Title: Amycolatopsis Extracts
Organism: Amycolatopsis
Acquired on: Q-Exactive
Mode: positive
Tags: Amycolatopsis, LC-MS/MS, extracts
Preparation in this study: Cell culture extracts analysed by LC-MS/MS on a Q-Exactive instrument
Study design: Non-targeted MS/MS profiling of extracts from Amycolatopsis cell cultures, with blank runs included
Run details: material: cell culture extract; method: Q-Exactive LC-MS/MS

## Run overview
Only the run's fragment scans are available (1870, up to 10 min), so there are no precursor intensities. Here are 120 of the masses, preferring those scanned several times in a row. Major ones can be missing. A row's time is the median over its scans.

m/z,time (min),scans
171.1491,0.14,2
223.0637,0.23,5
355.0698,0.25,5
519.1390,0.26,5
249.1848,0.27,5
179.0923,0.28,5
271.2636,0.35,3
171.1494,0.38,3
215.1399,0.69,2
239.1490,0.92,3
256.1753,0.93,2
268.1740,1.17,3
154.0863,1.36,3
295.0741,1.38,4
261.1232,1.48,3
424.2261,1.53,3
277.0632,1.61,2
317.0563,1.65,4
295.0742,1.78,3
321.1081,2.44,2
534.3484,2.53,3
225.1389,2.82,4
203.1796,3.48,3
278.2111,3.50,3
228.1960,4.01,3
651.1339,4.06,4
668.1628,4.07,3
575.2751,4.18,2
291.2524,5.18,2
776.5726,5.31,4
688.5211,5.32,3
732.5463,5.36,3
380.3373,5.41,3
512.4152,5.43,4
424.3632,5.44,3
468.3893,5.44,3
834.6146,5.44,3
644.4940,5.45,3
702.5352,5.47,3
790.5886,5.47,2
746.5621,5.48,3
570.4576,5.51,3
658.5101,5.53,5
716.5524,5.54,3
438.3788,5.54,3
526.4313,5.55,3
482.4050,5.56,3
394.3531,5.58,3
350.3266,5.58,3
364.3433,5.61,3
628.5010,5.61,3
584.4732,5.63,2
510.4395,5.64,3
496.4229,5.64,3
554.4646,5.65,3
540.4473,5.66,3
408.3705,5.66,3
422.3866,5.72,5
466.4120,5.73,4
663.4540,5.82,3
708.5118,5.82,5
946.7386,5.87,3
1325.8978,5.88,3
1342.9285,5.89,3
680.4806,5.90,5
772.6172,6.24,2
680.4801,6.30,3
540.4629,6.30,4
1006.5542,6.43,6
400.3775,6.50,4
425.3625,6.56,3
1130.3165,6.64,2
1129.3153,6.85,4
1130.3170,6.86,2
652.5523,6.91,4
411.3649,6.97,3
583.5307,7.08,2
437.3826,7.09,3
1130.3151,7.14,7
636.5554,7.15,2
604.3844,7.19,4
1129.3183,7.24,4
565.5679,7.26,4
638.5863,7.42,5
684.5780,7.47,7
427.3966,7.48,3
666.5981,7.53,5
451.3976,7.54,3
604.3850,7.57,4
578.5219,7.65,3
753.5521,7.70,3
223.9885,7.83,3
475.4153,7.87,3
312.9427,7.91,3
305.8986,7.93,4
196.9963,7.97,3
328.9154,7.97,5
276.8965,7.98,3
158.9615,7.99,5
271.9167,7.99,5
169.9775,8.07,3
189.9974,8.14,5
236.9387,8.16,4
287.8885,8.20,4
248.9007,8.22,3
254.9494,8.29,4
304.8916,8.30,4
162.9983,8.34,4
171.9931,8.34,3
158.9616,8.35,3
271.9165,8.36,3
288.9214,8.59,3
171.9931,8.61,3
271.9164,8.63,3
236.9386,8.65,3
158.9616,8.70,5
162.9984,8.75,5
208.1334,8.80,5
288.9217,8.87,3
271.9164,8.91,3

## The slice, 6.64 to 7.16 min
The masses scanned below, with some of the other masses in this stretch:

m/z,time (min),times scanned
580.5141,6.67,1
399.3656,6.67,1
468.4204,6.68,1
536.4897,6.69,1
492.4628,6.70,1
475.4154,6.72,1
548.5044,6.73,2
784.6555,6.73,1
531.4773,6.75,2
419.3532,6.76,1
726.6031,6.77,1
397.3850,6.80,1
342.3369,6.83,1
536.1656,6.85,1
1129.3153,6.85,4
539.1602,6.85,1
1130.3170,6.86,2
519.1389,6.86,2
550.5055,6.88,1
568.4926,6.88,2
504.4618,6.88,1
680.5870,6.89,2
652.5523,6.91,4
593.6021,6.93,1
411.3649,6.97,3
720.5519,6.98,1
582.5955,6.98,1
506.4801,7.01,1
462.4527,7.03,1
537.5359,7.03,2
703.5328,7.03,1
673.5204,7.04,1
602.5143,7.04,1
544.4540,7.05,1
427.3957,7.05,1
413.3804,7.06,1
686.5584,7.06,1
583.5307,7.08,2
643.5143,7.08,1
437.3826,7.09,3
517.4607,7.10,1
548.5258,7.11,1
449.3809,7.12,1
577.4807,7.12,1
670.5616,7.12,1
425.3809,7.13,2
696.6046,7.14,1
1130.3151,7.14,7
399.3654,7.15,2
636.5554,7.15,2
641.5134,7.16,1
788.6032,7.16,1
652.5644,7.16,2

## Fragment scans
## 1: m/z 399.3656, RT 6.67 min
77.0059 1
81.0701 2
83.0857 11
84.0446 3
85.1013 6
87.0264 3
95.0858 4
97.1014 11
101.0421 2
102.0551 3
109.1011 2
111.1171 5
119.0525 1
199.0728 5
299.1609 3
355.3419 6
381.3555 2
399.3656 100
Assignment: Best ion formula, uncertain: C25H51OS+. Confidence 0.59.

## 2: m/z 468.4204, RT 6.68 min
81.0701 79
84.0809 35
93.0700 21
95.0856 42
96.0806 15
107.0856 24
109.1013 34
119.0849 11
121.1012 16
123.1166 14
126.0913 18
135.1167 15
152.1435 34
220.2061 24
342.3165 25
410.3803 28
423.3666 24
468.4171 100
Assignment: Ion C32H54NO+, likely [M+H]+ of C32H53NO; structure open. Confidence 0.86. Class: Prenol lipids.

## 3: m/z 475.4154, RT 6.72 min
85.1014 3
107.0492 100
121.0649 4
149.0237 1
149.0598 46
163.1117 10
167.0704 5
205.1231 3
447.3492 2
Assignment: [M+H]+ of C31H54O3; a weak lead is octadecyl 3-(3-tert-butyl-4-hydroxyphenyl)propanoate, CCCCCCCCCCCCCCCCCCOC(=O)CCc1ccc(O)c(C(C)(C)C)c1 or something close to it. Confidence 0.52. Class: Fatty Acyls.
Possible structures for C31H54O3 [M+H]+ (probability):
  octadecyl 3-(3-tert-butyl-4-hydroxyphenyl)propanoate, CCCCCCCCCCCCCCCCCCOC(=O)CCc1ccc(O)c(C(C)(C)C)c1, p=41%
  tetradecyl 3-(3,5-ditert-butyl-4-hydroxyphenyl)propanoate, CCCCCCCCCCCCCCOC(=O)CCc1cc(C(C)(C)C)c(O)c(C(C)(C)C)c1, p=4%
  something else, p=55%

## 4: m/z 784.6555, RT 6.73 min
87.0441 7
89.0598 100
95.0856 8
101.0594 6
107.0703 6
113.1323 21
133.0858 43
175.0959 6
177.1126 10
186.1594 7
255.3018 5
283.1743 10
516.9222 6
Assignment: Best ion formula, uncertain: C42H90NO11+. This scan alone may not settle the call. Confidence 0.69.

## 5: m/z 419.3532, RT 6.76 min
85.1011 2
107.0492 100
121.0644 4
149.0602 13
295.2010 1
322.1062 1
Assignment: Likely octadecyl 3-(4-hydroxyphenyl)propanoate, CCCCCCCCCCCCCCCCCCOC(=O)CCc1ccc(O)cc1 or a close isomer (C27H46O3, [M+H]+). Confidence 0.72.

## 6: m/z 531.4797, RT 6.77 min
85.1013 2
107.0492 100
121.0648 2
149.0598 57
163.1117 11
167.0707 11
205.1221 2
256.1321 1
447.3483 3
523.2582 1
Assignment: Likely Irganox 1076, CCCCCCCCCCCCCCCCCCOC(=O)CCc1cc(C(C)(C)C)c(O)c(C(C)(C)C)c1 or a close isomer (C35H62O3, [M+H]+). Confidence 0.77. Class: Fatty Acyls.

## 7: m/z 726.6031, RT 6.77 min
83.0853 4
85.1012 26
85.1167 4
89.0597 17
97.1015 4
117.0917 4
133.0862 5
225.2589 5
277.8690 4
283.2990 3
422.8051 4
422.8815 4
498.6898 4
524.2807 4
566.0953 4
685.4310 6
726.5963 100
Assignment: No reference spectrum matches. No confident formula. Small ions: 133.0862 C6H13O3+, 117.0917 C6H13O2+, 89.0597 C4H9O2+, 85.1012 C6H13+, 83.0853 C6H11+. Possible markers: 133.0862 (polyethylene glycol unit), 89.0597 (polyethylene glycol unit).

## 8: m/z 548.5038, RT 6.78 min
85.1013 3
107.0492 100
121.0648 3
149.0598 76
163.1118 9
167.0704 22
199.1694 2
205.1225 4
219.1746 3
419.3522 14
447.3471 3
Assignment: Comes out with scan 6, and together they fit one molecule, C35H62O3, as [M+H]+ there and [M+NH4]+ here. [M+NH4]+ of C35H62O3; a weak lead is Irganox 1076, CCCCCCCCCCCCCCCCCCOC(=O)CCc1cc(C(C)(C)C)c(O)c(C(C)(C)C)c1 or something close to it. Confidence 0.68. Class: Fatty Acyls.

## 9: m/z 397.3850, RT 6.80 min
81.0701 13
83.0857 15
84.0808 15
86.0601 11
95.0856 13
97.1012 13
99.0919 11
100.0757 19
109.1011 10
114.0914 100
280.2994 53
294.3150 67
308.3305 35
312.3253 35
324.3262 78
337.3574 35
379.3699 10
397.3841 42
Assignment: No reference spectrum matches. No confident formula. Small ions: 97.1012 C7H13+, 95.0856 C7H11+, 84.0808 C5H10N+, 83.0857 C6H11+, 81.0701 C6H9+. Possible markers: 84.0808 (lysine or pipecolate immonium).

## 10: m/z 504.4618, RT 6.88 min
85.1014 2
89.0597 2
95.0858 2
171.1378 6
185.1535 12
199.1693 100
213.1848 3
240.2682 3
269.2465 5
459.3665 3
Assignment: Ion C29H62NO5+, likely [M+NH4]+ of C29H58O5; structure open. Confidence 0.79. Class: Fatty Acyls.
Possible structures for C29H58O5 [M+NH4]+ (probability):
  2-[2-(2-tridecoxyethoxy)ethoxy]ethyl decanoate, CCCCCCCCCCCCCOCCOCCOCCOC(=O)CCCCCCCCC, p=21%
  CCCCCCCCCCCCCCCCCCCCCCC(=O)OCCOCCOCCO (in silico), p=3%
  something else, p=76%

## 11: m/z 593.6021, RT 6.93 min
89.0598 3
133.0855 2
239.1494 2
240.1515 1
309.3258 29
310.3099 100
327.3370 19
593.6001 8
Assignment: Likely CCCCCCCCCCCCCCCCCC(=O)NCCNC(=O)CCCCCCCCCCCCCCCCC or a close isomer (C38H76N2O2, [M+H]+). Confidence 0.75. Class: Fatty Acyls.

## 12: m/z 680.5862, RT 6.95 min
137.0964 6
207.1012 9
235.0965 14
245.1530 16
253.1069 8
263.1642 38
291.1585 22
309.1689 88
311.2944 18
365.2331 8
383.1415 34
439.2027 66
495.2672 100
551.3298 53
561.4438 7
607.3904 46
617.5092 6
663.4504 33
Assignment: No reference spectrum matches. No confident formula. Small ions: 137.0964 C9H13O+.

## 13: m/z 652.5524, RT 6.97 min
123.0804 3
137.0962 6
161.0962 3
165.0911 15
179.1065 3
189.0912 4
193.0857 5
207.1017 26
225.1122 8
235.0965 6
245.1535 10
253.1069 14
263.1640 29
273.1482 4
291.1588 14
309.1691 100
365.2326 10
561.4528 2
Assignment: Best ion formula, uncertain: C39H74NO6+. This scan alone may not settle the call. Confidence 0.75.

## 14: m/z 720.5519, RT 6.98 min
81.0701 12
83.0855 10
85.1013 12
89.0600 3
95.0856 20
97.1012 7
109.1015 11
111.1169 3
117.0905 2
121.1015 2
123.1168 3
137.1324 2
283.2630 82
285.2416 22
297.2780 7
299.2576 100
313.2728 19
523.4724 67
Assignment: Best ion formula, uncertain: C39H79NO8P+. Confidence 0.51.

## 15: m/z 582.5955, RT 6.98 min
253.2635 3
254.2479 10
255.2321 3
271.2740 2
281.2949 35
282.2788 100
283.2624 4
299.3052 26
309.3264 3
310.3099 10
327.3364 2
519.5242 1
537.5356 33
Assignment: [M+NH4]+ of C36H72N2O2; a weak lead is N-[2-(hexadecanoylamino)ethyl]octadecanamide, CCCCCCCCCCCCCCCCCC(=O)NCCNC(=O)CCCCCCCCCCCCCCC or something close to it. Confidence 0.63.

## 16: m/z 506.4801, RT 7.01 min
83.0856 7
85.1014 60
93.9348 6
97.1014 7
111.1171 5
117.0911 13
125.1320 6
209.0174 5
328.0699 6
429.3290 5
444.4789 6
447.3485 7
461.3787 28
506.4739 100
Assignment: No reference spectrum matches. No confident formula. Small ions: 125.1320 C9H17+, 111.1171 C8H15+, 97.1014 C7H13+, 85.1014 C6H13+, 83.0856 C6H11+.

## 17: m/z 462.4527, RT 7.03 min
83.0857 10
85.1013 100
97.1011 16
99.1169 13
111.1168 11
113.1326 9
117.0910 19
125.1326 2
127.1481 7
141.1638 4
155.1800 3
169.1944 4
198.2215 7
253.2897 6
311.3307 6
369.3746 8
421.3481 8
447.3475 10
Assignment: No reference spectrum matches. No confident formula. Small ions: 111.1168 C8H15+, 99.1169 C7H15+, 97.1011 C7H13+, 85.1013 C6H13+, 83.0857 C6H11+.

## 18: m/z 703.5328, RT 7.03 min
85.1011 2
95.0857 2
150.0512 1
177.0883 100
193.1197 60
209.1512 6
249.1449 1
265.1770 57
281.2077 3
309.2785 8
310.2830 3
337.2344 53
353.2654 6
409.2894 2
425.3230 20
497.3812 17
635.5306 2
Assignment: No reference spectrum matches. No confident formula.

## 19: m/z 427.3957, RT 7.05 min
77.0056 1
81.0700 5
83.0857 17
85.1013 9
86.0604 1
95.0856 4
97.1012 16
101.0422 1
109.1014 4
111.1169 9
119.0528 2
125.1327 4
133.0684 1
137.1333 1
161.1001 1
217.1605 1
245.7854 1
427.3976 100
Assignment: Best ion formula, uncertain: C27H55OS+. Confidence 0.55.

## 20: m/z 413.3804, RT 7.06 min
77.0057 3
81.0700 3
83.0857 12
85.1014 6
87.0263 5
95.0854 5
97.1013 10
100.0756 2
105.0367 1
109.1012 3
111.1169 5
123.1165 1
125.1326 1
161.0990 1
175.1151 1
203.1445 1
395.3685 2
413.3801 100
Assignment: Best ion formula, uncertain: C26H53OS+. Confidence 0.84.

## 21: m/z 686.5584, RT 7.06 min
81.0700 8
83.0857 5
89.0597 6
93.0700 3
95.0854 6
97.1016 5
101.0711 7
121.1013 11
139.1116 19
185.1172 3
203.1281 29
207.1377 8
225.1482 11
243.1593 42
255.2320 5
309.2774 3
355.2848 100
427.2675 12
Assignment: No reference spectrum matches. Formula candidates: C39H76NO8+, score 0.72. Top candidate: [M+H]+ of C39H75NO8. Small ions: 121.1013 C9H13+, 95.0854 C7H11+, 89.0597 C4H9O2+, 81.0700 C6H9+.

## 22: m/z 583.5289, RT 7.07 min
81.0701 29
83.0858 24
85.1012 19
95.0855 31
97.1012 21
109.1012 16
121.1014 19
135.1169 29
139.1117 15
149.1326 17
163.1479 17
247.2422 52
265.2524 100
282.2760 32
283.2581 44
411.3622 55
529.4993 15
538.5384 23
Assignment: Ion C36H71O5+, likely [M+H]+ of C36H70O5; structure open. Confidence 0.87.
Possible structures for C36H70O5 [M+H]+ (probability):
  12-(12-hydroxyoctadecanoyloxy)octadecanoic acid, CCCCCCC(O)CCCCCCCCCCC(=O)OC(CCCCCC)CCCCCCCCCCC(=O)O, p=20%
  12-(7-hydroxyoctadecanoyloxy)octadecanoic acid, CCCCCCCCCCCC(O)CCCCCC(=O)OC(CCCCCC)CCCCCCCCCCC(=O)O, p=5%
  8-hydroxyoctadecanoyl 8-hydroxyoctadecanoate, CCCCCCCCCCC(O)CCCCCCC(=O)OC(=O)CCCCCCC(O)CCCCCCCCCC, p=4%
  12-hydroxyoctadecanoyl 12-hydroxyoctadecanoate, CCCCCCC(O)CCCCCCCCCCC(=O)OC(=O)CCCCCCCCCCC(O)CCCCCC, p=3%
  4-hydroxyoctadecanoyl 4-hydroxyoctadecanoate, CCCCCCCCCCCCCCC(O)CCC(=O)OC(=O)CCC(O)CCCCCCCCCCCCCC, p=3%
  something else, p=65%

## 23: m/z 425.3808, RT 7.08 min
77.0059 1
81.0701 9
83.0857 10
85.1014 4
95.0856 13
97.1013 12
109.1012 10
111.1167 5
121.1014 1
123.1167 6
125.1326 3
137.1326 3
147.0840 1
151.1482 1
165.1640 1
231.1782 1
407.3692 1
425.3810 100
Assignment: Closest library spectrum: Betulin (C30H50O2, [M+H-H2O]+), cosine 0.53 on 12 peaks; too weak to name it. Formula candidates: C27H53OS+, score 0.56. Top candidate: [M+H]+ of C27H52OS. Small ions: 109.1012 C8H13+, 97.1013 C7H13+, 95.0856 C7H11+, 83.0857 C6H11+, 81.0701 C6H9+.

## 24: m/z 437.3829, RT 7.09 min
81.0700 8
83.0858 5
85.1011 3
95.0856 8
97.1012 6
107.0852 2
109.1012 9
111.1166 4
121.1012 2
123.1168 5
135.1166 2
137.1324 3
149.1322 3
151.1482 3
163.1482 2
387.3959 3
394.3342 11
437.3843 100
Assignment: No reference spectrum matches. No confident formula. Small ions: 109.1012 C8H13+, 97.1012 C7H13+, 95.0856 C7H11+, 83.0858 C6H11+, 81.0700 C6H9+.

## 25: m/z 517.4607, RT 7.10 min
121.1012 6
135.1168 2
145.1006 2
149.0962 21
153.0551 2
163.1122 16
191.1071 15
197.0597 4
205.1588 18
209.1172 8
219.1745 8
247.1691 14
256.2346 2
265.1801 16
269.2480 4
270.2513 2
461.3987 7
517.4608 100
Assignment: Best ion formula, uncertain: C34H61O3+. Confidence 0.51.

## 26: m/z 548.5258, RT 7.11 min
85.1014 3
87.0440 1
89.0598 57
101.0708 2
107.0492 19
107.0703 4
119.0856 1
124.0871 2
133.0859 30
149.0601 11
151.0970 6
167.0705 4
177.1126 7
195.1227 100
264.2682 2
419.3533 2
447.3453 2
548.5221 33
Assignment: Best ion formula, uncertain: C32H70NO5+. Confidence 0.56.
Possible structures for C32H66O5 [M+NH4]+ (probability):
  CCCCCCCCCCCCCCCCCCCCCCCCOCCOCCOCCOCCO (in silico), p=15%
  something else, p=85%

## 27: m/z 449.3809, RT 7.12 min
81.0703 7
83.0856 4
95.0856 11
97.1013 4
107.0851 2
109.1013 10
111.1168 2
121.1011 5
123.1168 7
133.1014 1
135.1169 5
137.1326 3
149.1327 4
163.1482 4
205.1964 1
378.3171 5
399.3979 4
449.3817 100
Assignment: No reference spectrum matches. Formula candidates: C29H53OS+, score 0.30. Small ions: 135.1169 C10H15+, 123.1168 C9H15+, 109.1013 C8H13+, 95.0856 C7H11+, 81.0703 C6H9+.

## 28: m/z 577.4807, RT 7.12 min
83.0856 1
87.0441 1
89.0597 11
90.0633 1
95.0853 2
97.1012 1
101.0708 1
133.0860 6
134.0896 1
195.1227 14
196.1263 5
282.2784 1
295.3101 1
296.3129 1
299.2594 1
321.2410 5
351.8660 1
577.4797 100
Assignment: Best ion formula, uncertain: C34H66NaO5+.

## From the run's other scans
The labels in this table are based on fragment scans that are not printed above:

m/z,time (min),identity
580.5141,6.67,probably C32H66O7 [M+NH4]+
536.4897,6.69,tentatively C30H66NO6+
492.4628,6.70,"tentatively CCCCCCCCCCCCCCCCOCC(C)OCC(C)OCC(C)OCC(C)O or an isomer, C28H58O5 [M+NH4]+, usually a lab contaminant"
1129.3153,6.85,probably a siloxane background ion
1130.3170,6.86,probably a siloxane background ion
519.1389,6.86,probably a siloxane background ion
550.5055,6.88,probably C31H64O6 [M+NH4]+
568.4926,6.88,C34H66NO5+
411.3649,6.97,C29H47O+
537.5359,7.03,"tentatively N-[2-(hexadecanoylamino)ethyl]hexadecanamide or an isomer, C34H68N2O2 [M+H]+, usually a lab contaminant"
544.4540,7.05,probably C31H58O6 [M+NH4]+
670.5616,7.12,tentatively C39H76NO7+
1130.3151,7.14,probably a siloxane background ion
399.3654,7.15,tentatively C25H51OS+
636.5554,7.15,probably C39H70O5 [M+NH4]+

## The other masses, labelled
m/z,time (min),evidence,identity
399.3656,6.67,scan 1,tentatively C25H51OS+
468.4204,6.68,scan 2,probably C32H53NO [M+H]+
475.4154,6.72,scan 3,"tentatively octadecyl 3-(3-tert-butyl-4-hydroxyphenyl)propanoate or an isomer, C31H54O3 [M+H]+, usually a lab contaminant"
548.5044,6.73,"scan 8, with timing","probably [M+NH4]+ of the molecule that gives 531.4773 (likely Irganox 1076 or an isomer), usually a lab contaminant"
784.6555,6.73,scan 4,tentatively C42H90NO11+
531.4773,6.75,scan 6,"likely Irganox 1076 or an isomer, C35H62O3 [M+H]+, usually a lab contaminant"
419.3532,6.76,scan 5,"likely octadecyl 3-(4-hydroxyphenyl)propanoate or an isomer, C27H46O3 [M+H]+, usually a lab contaminant"
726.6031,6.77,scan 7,unassigned
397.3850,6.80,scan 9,unassigned
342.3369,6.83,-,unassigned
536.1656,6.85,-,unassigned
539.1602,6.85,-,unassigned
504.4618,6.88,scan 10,probably C29H58O5 [M+NH4]+
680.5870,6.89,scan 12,unassigned
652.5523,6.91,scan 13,tentatively C39H74NO6+
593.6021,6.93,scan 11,"likely CCCCCCCCCCCCCCCCCC(=O)NCCNC(=O)CCCCCCCCCCCCCCCCC or an isomer, C38H76N2O2 [M+H]+, usually a lab contaminant"
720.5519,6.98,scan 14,tentatively C39H79NO8P+
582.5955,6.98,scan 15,"tentatively N-[2-(hexadecanoylamino)ethyl]octadecanamide or an isomer, C36H72N2O2 [M+NH4]+, usually a lab contaminant"
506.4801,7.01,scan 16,unassigned
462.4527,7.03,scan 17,unassigned
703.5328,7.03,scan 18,unassigned
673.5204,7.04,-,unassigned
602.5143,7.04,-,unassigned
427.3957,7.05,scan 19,tentatively C27H55OS+
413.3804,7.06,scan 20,tentatively C26H53OS+
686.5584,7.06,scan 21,unassigned
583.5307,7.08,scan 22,probably C36H70O5 [M+H]+
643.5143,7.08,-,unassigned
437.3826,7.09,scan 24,unassigned
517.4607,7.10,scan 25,tentatively C34H61O3+
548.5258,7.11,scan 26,tentatively C32H70NO5+
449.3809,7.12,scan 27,unassigned
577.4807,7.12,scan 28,tentatively C34H66NaO5+
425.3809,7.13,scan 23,unassigned
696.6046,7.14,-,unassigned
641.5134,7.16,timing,probably [M+Na]+ of the molecule that gives 636.5554 (C39H70O5)
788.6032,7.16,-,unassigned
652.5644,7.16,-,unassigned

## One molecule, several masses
- At 6.75 min, 2 masses probably come from one molecule, likely Irganox 1076 or an isomer (C35H62O3), usually a lab contaminant: 531.4773 [M+H]+ and 548.5044 [M+NH4]+.
- At 7.15 min, 2 masses probably come from one molecule, C39H70O5: 636.5554 [M+NH4]+ and 641.5134 [M+Na]+.